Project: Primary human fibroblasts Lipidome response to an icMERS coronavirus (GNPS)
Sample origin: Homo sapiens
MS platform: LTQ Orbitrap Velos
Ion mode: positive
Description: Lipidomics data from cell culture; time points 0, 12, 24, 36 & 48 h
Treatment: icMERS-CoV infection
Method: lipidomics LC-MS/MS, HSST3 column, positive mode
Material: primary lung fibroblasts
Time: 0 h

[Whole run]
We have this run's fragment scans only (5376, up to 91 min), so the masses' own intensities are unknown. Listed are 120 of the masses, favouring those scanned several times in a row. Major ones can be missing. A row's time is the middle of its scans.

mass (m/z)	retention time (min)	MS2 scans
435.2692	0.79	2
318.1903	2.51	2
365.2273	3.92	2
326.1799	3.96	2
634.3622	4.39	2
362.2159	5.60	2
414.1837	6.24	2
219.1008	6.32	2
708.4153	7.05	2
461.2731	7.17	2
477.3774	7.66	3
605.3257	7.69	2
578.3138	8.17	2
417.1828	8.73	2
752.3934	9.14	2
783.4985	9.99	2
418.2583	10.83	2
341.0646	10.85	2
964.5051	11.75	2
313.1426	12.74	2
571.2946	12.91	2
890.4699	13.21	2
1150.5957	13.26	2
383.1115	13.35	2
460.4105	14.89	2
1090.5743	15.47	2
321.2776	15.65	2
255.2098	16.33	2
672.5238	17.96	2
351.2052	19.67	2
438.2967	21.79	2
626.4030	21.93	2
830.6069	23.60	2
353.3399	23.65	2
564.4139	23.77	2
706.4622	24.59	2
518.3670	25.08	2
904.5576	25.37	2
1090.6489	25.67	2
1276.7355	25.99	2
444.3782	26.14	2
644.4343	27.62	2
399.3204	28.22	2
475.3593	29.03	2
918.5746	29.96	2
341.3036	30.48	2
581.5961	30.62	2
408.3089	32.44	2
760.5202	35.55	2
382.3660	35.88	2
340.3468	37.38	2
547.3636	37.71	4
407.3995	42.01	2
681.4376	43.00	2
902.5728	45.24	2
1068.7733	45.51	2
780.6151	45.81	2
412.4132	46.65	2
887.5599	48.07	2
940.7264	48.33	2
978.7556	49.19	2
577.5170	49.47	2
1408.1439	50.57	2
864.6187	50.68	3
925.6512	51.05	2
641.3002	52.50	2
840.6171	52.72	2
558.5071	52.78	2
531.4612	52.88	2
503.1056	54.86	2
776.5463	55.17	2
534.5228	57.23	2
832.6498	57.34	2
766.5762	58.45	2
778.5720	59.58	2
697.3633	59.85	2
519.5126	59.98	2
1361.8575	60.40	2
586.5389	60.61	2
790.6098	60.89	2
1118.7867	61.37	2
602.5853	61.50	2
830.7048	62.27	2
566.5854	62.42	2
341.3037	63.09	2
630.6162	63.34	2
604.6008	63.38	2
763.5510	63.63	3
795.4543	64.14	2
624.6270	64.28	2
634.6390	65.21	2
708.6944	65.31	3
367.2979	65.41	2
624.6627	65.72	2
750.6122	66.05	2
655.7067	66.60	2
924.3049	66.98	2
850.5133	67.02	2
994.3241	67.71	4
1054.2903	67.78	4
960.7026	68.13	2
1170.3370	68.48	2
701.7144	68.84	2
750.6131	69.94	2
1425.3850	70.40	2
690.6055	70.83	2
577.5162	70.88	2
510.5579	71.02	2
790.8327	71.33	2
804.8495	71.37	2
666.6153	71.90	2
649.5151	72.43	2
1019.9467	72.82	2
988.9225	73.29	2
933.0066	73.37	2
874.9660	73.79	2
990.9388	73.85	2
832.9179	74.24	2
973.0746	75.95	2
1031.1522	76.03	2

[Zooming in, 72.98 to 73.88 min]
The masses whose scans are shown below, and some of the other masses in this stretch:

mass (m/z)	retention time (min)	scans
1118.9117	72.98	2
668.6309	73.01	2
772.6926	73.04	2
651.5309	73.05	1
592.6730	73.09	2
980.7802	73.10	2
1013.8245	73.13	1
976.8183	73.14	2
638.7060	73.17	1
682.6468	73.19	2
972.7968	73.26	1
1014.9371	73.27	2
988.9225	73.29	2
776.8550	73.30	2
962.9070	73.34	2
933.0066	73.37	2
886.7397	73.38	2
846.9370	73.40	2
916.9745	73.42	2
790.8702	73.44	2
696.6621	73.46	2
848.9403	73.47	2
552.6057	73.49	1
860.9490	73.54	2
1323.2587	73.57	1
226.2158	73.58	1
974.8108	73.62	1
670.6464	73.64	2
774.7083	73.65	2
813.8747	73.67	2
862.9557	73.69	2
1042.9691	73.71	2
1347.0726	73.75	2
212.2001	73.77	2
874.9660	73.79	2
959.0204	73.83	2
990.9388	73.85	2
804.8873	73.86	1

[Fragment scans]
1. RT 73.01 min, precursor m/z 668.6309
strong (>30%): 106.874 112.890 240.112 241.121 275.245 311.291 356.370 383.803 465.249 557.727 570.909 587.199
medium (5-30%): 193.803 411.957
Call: Ion formula probably C45H82NO2+. A better scan would help confirm this.

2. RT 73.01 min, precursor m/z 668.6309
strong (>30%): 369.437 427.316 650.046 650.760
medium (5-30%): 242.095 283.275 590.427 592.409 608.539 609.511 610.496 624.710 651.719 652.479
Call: Ion formula probably C45H82NO2+. A better scan would help confirm this.

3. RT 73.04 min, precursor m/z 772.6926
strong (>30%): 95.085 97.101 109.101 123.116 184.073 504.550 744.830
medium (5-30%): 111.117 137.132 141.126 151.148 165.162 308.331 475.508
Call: By mass alone: 151.148 C11H19+, 137.132 C10H17+, 123.116 C9H15+, 111.117 C8H15+, 109.101 C8H13+, 97.101 C7H13+, 95.085 C7H11+. No confident formula. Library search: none.

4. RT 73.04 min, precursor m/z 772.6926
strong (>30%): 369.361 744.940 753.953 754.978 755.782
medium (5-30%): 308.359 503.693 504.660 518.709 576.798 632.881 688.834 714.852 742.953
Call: Ion formula probably C53H90NO2+. A better scan would help confirm this.

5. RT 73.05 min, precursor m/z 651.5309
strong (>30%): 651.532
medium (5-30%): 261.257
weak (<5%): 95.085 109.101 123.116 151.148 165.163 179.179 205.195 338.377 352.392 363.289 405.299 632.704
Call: Ion formula probably C43H71O4+. Estimated probability 0.51.
Annotated peaks:
- 95.085: C7H11+
- 109.101: C8H13+
- 123.116: C9H15+
- 151.148: C11H19+
- 165.163: C12H21+
- 179.179: C13H23+
- 205.195: C15H25+
- 261.257: C19H33+
- 363.289: C23H39O3+
- 405.299: C25H41O4+
- 651.532: C43H71O4+ (precursor)

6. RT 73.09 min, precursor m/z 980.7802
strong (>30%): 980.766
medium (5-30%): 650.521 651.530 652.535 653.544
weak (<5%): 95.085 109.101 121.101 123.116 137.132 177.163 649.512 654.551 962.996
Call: By mass alone: 137.132 C10H17+, 123.116 C9H15+, 109.101 C8H13+, 95.085 C7H11+. No confident formula. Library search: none.

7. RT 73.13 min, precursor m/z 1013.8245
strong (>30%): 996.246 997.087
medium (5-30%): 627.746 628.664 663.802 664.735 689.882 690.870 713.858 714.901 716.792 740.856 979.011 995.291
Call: Ion formula probably C65H109N2O6+. This ion alone may not settle the call. Much of the strong signal is not assigned to this ion.

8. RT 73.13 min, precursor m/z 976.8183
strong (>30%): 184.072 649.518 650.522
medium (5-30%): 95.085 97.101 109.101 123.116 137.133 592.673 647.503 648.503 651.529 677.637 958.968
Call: By mass alone: 137.133 C10H17+, 123.116 C9H15+, 109.101 C8H13+, 97.101 C7H13+, 95.085 C7H11+. No confident formula. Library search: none.

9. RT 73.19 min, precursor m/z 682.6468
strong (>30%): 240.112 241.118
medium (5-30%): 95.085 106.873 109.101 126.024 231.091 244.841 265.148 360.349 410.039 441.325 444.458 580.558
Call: Ion formula probably C46H84NO2+.

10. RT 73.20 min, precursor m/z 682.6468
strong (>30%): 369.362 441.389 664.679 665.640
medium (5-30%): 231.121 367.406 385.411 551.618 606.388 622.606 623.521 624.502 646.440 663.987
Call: Ion formula probably C46H84NO2+. A better scan would help confirm this.

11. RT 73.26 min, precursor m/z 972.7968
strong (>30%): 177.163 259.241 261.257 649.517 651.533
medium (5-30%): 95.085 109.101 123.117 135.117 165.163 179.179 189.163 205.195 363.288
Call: Lipid: TG 60:10 (C63H102O6, [M+NH4]+).
Annotated peaks:
- 95.085: C7H11+
- 109.101: C8H13+
- 123.117: C9H15+
- 135.117: C10H15+
- 165.163: C12H21+
- 177.163: C13H21+
- 179.179: C13H23+
- 189.163: C14H21+
- 205.195: C15H25+
- 259.241: C19H31+
- 261.257: C19H33+
- 363.288: C23H39O3+
- 649.517: C43H69O4+
- 651.533: C43H71O4+

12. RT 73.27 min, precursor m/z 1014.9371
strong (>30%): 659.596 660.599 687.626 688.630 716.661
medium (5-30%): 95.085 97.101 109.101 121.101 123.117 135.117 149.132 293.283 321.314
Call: triacylglycerol; TG 62:3; C65H120O6; [M+NH4]+. Only the total of carbons and double bonds is known.
Annotated peaks:
- 95.085: C7H11+
- 97.101: C7H13+
- 109.101: C8H13+
- 121.101: C9H13+
- 123.117: C9H15+
- 135.117: C10H15+
- 149.132: C11H17+
- 293.283: C20H37O+
- 321.314: C22H41O+
- 659.596: C43H79O4+
- 687.626: C45H83O4+

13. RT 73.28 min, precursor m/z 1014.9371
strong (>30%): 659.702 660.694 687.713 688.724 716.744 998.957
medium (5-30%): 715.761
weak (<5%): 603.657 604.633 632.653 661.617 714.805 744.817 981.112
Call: Ion formula probably C65H124NO6+.

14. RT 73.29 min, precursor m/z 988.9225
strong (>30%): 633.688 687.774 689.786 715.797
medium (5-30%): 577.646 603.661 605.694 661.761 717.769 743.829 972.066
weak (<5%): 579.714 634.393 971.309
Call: Ion formula probably C63H122NO6+.
Annotated peaks:
- 605.694: C43H89+
- 633.688: C44H89O+
- 687.774: C49H99+
- 689.786: C49H101+

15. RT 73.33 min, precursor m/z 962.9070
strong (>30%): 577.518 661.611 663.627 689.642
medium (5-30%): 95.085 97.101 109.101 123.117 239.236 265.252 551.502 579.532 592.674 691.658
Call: Level 3: TG 58:1 | C61H116O6 | [M+NH4]+.
Annotated peaks:
- 95.085: C7H11+
- 97.101: C7H13+
- 109.101: C8H13+
- 123.117: C9H15+
- 239.236: C16H31O+
- 265.252: C18H33O+
- 551.502: C35H67O4+
- 577.518: C37H69O4+
- 579.532: C37H71O4+
- 592.674: C41H86N+
- 661.611: C43H81O4+
- 663.627: C43H83O4+
- 689.642: C45H85O4+
- 691.658: C45H87O4+

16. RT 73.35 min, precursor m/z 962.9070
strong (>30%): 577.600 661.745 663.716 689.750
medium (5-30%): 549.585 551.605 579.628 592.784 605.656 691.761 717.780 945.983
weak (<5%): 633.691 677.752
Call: Ion formula probably C61H120NO6+.

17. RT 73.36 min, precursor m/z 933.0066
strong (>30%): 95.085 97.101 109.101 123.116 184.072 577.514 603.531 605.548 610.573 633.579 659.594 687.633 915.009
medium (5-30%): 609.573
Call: By mass alone: 123.116 C9H15+, 109.101 C8H13+, 97.101 C7H13+, 95.085 C7H11+. No confident formula. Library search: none.

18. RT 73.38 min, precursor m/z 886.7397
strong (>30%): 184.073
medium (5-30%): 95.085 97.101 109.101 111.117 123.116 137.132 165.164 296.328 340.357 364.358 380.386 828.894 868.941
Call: By mass alone: 137.132 C10H17+, 123.116 C9H15+, 111.117 C8H15+, 109.101 C8H13+, 97.101 C7H13+, 95.085 C7H11+. No confident formula. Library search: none.

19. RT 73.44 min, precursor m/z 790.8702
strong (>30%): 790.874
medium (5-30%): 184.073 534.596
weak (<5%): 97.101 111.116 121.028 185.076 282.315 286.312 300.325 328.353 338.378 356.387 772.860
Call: Precursor loses H2O to 772.860. By mass alone: 111.116 C8H15+, 97.101 C7H13+. No confident formula. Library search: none.

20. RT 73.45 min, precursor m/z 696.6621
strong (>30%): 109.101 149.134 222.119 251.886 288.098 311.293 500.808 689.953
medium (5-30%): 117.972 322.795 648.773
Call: Ion formula probably C47H86NO2+.

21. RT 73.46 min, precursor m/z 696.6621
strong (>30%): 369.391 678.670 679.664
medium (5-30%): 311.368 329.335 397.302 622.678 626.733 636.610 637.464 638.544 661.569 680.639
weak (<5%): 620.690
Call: Ion formula probably C47H86NO2+. A better scan would help confirm this.

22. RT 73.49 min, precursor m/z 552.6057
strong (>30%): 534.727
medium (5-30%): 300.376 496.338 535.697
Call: Ion formula probably C37H78NO+.

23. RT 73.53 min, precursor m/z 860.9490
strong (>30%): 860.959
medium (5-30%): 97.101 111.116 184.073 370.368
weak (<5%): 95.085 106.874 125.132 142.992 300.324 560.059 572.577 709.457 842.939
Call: Precursor loses H2O to 842.939. By mass alone: 125.132 C9H17+, 111.116 C8H15+, 97.101 C7H13+, 95.085 C7H11+. No confident formula. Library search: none.

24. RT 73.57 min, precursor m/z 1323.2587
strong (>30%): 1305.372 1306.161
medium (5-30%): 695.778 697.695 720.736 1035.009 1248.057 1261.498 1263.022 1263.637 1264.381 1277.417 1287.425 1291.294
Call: Ion formula probably C90H164NO4+. This ion alone may not settle the call.

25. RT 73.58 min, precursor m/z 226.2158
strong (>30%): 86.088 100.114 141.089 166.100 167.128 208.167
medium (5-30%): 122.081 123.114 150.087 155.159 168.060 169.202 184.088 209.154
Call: Ion formula probably C14H28NO+. A better scan would help confirm this. Much of the strong signal is not assigned to this ion.

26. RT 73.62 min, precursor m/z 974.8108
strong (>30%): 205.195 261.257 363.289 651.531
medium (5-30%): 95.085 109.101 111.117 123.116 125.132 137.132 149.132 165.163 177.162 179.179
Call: Lipid: TG 60:9 (C63H104O6, [M+NH4]+). Sum composition; the individual chains are not resolved.
Annotated peaks:
- 95.085: C7H11+
- 109.101: C8H13+
- 111.117: C8H15+
- 123.116: C9H15+
- 125.132: C9H17+
- 137.132: C10H17+
- 149.132: C11H17+
- 165.163: C12H21+
- 179.179: C13H23+
- 205.195: C15H25+
- 261.257: C19H33+
- 363.289: C23H39O3+
- 651.531: C43H71O4+

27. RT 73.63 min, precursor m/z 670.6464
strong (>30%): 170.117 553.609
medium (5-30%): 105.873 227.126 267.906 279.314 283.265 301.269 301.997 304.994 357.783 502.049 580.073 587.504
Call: Ion formula probably C45H84NO2+. A better scan would help confirm this.

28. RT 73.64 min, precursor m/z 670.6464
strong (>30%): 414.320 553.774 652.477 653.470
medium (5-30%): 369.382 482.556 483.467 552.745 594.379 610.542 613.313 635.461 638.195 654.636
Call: Ion formula probably C45H84NO2+. A better scan would help confirm this.

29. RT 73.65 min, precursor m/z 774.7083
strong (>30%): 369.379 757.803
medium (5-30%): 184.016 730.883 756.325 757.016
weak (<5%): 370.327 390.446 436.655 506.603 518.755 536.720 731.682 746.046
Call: Ion formula probably C53H92NO2+. A better scan would help confirm this.

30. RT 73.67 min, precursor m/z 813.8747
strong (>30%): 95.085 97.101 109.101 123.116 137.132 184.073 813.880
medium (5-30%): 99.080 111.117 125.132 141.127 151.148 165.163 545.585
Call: By mass alone: 165.163 C12H21+, 151.148 C11H19+, 141.127 C9H17O+, 137.132 C10H17+, 125.132 C9H17+, 123.116 C9H15+, 111.117 C8H15+, 109.101 C8H13+, 99.080 C6H11O+, 97.101 C7H13+, 95.085 C7H11+. No confident formula. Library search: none.

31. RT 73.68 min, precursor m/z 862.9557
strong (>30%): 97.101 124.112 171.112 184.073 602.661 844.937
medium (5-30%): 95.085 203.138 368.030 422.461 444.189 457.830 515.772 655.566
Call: By mass alone: 124.112 C8H14N+, 97.101 C7H13+, 95.085 C7H11+. No confident formula. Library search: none.

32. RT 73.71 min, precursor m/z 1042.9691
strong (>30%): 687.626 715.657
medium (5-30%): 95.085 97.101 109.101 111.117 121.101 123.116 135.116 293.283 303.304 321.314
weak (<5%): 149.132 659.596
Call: Ion C67H128NO6+, likely [M+NH4]+ of C67H124O6; structure open. Estimated probability 0.99. Likely class: Glycerolipids.
Annotated peaks:
- 95.085: C7H11+
- 97.101: C7H13+
- 109.101: C8H13+
- 111.117: C8H15+
- 121.101: C9H13+
- 123.116: C9H15+
- 135.116: C10H15+
- 149.132: C11H17+
- 293.283: C20H37O+
- 303.304: C22H39+
- 321.314: C22H41O+
- 659.596: C43H79O4+
- 687.626: C45H83O4+
- 715.657: C47H87O4+

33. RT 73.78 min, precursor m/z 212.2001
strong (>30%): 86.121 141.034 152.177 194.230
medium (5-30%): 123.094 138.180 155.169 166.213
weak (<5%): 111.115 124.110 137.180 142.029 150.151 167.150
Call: Ion formula probably C13H26NO+. Much of the strong signal is not assigned to this ion.

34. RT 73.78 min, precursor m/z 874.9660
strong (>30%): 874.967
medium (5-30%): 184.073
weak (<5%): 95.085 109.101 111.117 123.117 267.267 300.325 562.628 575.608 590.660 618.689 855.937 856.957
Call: Precursor loses H2O to 856.957. By mass alone: 123.117 C9H15+, 109.101 C8H13+, 95.085 C7H11+. No confident formula. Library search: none.

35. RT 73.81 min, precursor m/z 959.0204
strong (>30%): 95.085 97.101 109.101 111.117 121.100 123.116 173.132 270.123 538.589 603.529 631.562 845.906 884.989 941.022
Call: By mass alone: 173.132 C13H17+, 123.116 C9H15+, 121.100 C9H13+, 111.117 C8H15+, 109.101 C8H13+, 97.101 C7H13+, 95.085 C7H11+. No confident formula. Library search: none.

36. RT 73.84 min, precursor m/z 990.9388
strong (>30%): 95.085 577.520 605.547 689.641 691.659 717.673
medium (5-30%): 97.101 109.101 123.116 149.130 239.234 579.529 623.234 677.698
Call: triacylglycerol; TG 60:1; C63H120O6; [M+NH4]+.
Annotated peaks:
- 95.085: C7H11+
- 97.101: C7H13+
- 109.101: C8H13+
- 123.116: C9H15+
- 577.520: C37H69O4+
- 605.547: C39H73O4+
- 689.641: C45H85O4+
- 691.659: C45H87O4+
- 717.673: C47H89O4+

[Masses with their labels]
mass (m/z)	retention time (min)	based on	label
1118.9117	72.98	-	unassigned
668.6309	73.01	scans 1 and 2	tentatively C45H82NO2+
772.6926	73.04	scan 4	tentatively C53H90NO2+
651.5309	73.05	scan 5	tentatively C43H71O4+
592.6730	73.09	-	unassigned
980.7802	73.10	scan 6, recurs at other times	unassigned (perhaps background, or a peak's tail)
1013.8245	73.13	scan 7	tentatively C65H109N2O6+ (the spectrum may be mixed)
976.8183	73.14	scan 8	unassigned
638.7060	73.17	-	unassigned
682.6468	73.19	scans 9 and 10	tentatively C46H84NO2+
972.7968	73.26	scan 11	TG 60:10, C63H102O6 [M+NH4]+
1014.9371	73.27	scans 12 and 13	TG 62:3, C65H120O6 [M+NH4]+
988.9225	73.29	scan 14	tentatively C63H122NO6+
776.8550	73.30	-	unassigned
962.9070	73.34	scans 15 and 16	TG 58:1, C61H116O6 [M+NH4]+
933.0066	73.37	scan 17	unassigned
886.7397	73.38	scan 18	unassigned
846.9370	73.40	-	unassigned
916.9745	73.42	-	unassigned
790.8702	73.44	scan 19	unassigned
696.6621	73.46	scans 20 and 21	tentatively C47H86NO2+
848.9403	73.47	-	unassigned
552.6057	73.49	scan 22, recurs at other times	tentatively C37H78NO+ (perhaps background, or a peak's tail)
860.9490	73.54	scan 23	unassigned
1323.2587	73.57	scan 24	tentatively C90H164NO4+
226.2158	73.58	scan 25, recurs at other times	tentatively C14H28NO+ (the spectrum may be mixed) (perhaps background, or a peak's tail)
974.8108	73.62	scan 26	TG 60:9, C63H104O6 [M+NH4]+
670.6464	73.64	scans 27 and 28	tentatively C45H84NO2+
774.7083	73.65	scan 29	tentatively C53H92NO2+
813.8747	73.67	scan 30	unassigned
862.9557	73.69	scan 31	unassigned
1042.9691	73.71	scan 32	probably C67H124O6 [M+NH4]+
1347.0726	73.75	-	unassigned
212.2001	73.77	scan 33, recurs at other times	tentatively C13H26NO+ (the spectrum may be mixed) (perhaps background, or a peak's tail)
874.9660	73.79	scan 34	unassigned
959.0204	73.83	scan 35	unassigned
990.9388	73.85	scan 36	TG 60:1, C63H120O6 [M+NH4]+
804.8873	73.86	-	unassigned